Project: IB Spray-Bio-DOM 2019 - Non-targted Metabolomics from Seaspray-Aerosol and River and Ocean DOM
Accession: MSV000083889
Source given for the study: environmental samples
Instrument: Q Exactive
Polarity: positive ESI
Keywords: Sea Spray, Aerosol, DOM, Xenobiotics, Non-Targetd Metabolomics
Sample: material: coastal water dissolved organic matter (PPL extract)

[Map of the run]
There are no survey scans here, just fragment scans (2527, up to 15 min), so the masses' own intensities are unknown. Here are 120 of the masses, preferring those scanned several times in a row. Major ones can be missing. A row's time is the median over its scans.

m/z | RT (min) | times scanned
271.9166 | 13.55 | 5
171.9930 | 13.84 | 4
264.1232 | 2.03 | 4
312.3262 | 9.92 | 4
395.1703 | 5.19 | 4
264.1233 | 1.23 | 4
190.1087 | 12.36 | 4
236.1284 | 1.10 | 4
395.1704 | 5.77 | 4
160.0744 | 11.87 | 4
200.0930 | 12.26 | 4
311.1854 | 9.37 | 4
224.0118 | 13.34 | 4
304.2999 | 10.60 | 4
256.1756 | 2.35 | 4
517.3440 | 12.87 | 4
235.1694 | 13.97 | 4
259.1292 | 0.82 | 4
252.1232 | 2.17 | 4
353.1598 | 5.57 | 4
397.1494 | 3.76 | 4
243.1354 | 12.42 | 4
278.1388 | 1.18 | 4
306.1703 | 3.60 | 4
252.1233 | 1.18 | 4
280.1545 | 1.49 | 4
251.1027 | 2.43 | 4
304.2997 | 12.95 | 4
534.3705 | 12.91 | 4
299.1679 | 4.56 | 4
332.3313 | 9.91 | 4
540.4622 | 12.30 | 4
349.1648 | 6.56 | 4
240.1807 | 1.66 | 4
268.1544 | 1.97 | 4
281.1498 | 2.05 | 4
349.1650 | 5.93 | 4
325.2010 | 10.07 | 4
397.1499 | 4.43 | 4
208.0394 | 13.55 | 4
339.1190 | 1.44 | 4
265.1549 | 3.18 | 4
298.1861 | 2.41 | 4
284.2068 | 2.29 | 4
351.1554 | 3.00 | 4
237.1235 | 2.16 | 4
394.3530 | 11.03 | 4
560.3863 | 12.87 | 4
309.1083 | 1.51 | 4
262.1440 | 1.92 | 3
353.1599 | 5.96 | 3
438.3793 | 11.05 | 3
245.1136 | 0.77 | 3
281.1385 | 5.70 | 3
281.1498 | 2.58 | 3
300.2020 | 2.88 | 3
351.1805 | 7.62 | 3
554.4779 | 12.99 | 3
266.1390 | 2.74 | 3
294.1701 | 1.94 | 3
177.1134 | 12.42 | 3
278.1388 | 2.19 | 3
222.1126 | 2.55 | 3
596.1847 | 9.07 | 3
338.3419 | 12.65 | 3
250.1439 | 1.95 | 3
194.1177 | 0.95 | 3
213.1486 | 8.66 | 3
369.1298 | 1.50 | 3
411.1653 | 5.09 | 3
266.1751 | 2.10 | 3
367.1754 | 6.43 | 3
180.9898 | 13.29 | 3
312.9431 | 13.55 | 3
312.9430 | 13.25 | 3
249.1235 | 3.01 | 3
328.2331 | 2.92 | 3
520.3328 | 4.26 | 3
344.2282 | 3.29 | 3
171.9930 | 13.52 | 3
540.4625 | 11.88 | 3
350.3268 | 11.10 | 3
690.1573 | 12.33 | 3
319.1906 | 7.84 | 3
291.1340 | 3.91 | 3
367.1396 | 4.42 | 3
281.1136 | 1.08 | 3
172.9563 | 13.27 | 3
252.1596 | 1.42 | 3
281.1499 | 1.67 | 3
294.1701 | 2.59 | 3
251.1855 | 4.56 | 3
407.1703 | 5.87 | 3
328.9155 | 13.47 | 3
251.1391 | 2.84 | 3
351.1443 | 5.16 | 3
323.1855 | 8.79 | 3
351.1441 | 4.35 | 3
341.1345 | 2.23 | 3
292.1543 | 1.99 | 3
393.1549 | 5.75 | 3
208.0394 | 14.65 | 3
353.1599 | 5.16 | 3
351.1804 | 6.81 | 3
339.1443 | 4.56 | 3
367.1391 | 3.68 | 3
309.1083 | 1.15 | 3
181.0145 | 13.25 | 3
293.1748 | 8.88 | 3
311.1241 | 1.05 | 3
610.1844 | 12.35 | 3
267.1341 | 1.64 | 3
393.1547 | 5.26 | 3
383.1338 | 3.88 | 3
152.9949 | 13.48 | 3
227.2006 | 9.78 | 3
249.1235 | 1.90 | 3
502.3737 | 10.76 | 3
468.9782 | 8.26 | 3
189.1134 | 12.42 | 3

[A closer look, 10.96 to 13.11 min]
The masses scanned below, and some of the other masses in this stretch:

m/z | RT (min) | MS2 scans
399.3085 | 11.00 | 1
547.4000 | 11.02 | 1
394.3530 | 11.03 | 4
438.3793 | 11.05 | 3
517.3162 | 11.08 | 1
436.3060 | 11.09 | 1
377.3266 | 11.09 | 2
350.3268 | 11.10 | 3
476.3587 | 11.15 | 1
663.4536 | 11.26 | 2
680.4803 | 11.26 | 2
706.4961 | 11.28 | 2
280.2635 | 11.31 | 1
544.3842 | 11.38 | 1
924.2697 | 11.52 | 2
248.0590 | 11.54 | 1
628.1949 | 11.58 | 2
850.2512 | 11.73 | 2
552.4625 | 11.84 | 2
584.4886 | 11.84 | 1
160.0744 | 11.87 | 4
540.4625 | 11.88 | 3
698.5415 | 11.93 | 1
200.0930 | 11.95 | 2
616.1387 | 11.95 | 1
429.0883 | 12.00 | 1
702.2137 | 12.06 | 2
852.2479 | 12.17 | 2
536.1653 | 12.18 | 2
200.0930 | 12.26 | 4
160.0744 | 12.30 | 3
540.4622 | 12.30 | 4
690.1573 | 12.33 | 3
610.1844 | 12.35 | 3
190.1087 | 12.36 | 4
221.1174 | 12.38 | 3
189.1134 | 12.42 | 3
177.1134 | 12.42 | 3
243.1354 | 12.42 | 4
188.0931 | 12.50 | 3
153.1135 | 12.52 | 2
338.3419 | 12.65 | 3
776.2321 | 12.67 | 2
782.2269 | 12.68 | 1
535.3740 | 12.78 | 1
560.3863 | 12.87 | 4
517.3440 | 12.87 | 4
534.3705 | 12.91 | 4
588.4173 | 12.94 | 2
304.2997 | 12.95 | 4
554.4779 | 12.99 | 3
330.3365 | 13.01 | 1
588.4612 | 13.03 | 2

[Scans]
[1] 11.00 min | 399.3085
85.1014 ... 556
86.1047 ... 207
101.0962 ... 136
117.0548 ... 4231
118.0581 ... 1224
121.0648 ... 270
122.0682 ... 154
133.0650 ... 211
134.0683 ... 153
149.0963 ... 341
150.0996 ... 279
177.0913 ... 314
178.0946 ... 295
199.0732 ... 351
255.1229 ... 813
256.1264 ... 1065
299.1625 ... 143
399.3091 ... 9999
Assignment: C21H44NaO5+; most likely C21H44O5 as [M+Na]+. No structure assigned. Class: Organooxygen compounds. Another ion of the same compound would help confirm this.

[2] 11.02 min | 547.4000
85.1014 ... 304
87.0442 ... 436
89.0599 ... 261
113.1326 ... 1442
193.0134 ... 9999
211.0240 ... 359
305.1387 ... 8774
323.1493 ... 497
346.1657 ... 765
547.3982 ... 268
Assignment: Composition C33H55O6+; not identified further.

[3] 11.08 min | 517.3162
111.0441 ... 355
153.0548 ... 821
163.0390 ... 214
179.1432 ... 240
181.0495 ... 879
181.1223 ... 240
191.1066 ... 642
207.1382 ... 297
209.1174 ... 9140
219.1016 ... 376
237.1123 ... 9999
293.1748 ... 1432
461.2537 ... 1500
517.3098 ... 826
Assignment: Composition C30H45O7+; not identified further.

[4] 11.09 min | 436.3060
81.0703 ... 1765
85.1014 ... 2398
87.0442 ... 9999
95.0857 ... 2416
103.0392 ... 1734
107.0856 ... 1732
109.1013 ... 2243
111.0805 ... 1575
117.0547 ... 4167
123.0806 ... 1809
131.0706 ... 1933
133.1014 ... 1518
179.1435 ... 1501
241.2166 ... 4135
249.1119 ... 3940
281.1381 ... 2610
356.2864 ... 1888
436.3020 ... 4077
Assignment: Assigned ions: 249.1119 C14H17O4+, 241.2166 C15H29O2+, 117.0547 C5H9O3+, 87.0442 C4H7O2+. Composition C25H42NO5+; not identified further.

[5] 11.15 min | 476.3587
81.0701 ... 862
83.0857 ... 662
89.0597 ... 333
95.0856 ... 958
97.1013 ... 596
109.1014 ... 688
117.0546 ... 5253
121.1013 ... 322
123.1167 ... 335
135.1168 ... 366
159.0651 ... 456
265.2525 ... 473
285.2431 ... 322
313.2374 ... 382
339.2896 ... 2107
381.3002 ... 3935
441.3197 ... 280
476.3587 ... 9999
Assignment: C25H50NO7+; most likely C25H46O7 as [M+NH4]+. No structure assigned.
Candidates for C25H46O7 [M+NH4]+, with the chance of each: CCCCCCCCCCCCCCCC(CC(=O)OC(CO)COC(C)=O)OC(C)=O, p=0.09; not listed, p=0.91

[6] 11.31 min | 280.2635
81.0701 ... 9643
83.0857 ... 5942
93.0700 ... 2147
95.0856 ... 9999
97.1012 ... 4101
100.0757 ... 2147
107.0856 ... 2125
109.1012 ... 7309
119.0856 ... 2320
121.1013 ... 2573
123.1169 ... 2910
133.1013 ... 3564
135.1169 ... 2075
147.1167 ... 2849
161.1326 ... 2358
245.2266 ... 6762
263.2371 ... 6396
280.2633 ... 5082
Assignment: Fragment formulas: 245.2266 C18H29+, 109.1012 C8H13+, 95.0856 C7H11+, 81.0701 C6H9+. Composition C18H34NO+; not identified further.

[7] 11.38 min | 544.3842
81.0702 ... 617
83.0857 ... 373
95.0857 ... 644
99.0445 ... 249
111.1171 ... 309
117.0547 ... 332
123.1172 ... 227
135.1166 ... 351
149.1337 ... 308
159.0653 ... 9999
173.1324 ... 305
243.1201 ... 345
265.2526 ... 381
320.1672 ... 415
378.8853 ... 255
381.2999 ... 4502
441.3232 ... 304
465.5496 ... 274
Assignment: C29H54NO8+; most likely C29H50O8 as [M+NH4]+. No structure assigned.

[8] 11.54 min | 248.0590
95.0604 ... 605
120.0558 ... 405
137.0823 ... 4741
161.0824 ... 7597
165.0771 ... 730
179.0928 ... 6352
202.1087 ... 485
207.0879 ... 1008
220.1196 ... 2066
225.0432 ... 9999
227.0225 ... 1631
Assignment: By mass alone: 161.0824 C8H9N4+, 95.0604 C5H7N2+. Formula: undetermined. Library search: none.

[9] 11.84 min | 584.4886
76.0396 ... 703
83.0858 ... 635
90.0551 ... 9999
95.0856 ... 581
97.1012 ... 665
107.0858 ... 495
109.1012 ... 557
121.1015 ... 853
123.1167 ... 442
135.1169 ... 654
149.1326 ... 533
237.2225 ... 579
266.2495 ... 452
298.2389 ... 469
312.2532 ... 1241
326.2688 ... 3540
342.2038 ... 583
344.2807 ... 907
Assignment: Ion formula probably C34H66NO6+. Class: Carboxylic acids and derivatives.

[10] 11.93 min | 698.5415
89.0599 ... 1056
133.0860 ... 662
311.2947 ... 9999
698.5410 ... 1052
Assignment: Assigned product ions: 311.2947 C20H39O2+, 133.0860 C6H13O3+, 89.0599 C4H9O2+. C36H76NO11+; most likely C36H72O11 as [M+NH4]+. No structure assigned. Class: Fatty Acyls.
Candidates for C36H72O11 [M+NH4]+, with the chance of each: CCCCCCCCCCCCCCCCCC(=O)OCCOCCOCCOCCOCCOCCOCCOCCOCCO, p=0.49; not listed, p=0.51

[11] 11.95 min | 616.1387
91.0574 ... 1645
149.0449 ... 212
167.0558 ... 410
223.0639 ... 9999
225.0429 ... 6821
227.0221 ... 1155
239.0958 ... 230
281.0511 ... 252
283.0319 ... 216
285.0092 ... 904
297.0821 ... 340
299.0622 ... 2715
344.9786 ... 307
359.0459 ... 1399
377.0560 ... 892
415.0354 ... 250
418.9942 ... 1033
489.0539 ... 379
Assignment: Likely siloxane background ion.

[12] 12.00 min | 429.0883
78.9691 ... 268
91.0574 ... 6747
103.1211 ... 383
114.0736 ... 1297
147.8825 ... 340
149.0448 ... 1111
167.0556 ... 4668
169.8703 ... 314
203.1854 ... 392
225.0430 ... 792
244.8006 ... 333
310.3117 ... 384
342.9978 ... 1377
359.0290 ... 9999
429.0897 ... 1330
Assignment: Likely siloxane background ion.

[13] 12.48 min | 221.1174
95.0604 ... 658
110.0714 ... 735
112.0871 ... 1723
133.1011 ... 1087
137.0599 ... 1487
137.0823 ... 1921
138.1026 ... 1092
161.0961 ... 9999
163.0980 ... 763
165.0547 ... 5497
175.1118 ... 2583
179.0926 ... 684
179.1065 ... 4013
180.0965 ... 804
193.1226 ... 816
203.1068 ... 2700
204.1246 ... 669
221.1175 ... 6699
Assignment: Mass differences fit H2O to 203.1068, C2H2O to 179.1065, C4H8 to 165.0547, C2H4O2 to 161.0961. C13H17O3+; most likely C13H16O3 as [M+H]+. No structure assigned.
Candidates for C13H16O3 [M+H]+, with the chance of each: CC(=O)C=CC12OC1(C)C=CC(=O)C2(C)C, p=0.21; 7-tert-butyl-1-oxaspiro[4.5]deca-6,9-diene-2,8-dione, CC(C)(C)C1=CC2(C=CC1=O)CCC(=O)O2, p=0.05; not listed, p=0.74

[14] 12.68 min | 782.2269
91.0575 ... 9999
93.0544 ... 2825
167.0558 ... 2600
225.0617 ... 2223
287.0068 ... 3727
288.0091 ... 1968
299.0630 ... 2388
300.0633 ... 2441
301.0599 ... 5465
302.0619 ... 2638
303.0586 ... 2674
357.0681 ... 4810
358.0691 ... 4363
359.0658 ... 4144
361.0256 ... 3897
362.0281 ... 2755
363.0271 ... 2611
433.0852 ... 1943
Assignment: By mass alone: 93.0544 C3H9O3+. Formula: undetermined. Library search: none.

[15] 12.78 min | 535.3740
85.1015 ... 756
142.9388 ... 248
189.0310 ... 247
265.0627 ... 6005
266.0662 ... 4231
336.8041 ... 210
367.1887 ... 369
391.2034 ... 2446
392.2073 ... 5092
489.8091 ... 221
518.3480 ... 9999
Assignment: Mass differences fit NH3 to 518.3480. By mass alone: 85.1015 C6H13+. Formula candidates: C27H53N4NaO3P+, score 0.11. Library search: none.

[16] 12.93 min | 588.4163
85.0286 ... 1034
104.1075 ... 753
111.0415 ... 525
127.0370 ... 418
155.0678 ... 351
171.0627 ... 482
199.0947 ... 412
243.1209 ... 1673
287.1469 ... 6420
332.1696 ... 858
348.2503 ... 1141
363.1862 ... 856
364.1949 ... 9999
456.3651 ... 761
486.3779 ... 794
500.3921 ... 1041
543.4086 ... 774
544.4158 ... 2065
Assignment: By mass alone: 104.1075 C5H14NO+, 85.0286 C4H5O2+. Formula: undetermined. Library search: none.

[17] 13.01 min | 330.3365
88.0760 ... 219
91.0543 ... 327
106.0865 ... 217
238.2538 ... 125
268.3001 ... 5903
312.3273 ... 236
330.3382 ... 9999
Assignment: C20H44NO2+; most likely C20H43NO2 as [M+H]+. No structure assigned.

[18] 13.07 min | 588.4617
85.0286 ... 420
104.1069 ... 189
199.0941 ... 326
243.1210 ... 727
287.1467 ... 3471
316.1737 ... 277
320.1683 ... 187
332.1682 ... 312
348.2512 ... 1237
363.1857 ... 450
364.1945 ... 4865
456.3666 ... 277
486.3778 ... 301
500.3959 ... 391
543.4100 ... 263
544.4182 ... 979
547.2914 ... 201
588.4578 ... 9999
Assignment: Ion formula probably C34H63NNaO5+. Another ion of the same compound would help confirm this.

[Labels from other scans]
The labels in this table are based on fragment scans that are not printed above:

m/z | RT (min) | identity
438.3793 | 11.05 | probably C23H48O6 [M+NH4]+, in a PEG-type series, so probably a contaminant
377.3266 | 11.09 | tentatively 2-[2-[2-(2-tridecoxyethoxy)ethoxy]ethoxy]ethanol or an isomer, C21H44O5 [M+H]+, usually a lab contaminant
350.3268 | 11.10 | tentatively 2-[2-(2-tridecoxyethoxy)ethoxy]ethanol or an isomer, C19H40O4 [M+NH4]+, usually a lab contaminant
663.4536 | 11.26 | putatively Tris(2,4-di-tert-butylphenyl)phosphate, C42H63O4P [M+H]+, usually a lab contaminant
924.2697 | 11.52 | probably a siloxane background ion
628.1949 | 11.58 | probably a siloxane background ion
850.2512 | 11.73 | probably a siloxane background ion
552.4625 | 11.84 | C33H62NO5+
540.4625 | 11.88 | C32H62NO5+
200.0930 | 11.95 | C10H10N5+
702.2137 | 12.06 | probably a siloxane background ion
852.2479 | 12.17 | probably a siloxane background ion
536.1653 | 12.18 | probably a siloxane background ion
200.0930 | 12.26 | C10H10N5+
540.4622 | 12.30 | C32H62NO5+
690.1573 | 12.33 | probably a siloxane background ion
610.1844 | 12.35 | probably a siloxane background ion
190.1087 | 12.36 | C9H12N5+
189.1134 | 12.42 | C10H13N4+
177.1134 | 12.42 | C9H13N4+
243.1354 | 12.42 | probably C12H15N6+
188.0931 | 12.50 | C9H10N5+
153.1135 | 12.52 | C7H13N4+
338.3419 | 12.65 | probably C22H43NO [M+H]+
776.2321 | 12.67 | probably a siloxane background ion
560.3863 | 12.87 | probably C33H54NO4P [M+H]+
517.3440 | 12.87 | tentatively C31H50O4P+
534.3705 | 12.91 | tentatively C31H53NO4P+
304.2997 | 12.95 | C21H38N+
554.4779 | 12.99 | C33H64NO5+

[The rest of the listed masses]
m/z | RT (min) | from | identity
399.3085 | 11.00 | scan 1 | probably C21H44O5 [M+Na]+
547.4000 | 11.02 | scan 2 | C33H55O6+
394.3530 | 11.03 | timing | probably [M+NH4]+ of the molecule that gives 377.3266 (C21H44O5), usually a lab contaminant
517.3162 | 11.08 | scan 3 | C30H45O7+
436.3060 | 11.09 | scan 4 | C25H42NO5+
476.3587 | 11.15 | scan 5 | probably C25H46O7 [M+NH4]+
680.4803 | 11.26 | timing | probably [M+NH4]+ of the molecule that gives 663.4536 (putatively Tris(2,4-di-tert-butylphenyl)phosphate), usually a lab contaminant
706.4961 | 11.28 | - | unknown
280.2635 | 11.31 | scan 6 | C18H34NO+
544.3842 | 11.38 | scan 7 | probably C29H50O8 [M+NH4]+
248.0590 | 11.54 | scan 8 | unknown
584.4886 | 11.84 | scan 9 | tentatively C34H66NO6+
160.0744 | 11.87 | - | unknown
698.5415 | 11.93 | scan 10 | probably C36H72O11 [M+NH4]+
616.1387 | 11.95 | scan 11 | probably a siloxane background ion
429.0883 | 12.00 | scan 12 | probably a siloxane background ion
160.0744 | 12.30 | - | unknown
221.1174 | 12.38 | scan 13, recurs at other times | probably C13H16O3 [M+H]+ (perhaps background, or a peak's tail)
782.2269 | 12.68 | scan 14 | unknown
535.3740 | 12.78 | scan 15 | unknown
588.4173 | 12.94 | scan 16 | unknown
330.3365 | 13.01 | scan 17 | probably C20H43NO2 [M+H]+
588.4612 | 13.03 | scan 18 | tentatively C34H63NNaO5+

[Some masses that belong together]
- At 11.09 min, 2 masses probably come from one molecule, tentatively 2-[2-[2-(2-tridecoxyethoxy)ethoxy]ethoxy]ethanol or an isomer (C21H44O5), usually a lab contaminant: 377.3266 [M+H]+ and 394.3530 [M+NH4]+.
- At 11.26 min, 2 masses probably come from one molecule, putatively Tris(2,4-di-tert-butylphenyl)phosphate (C42H63O4P), usually a lab contaminant: 663.4536 [M+H]+ and 680.4803 [M+NH4]+.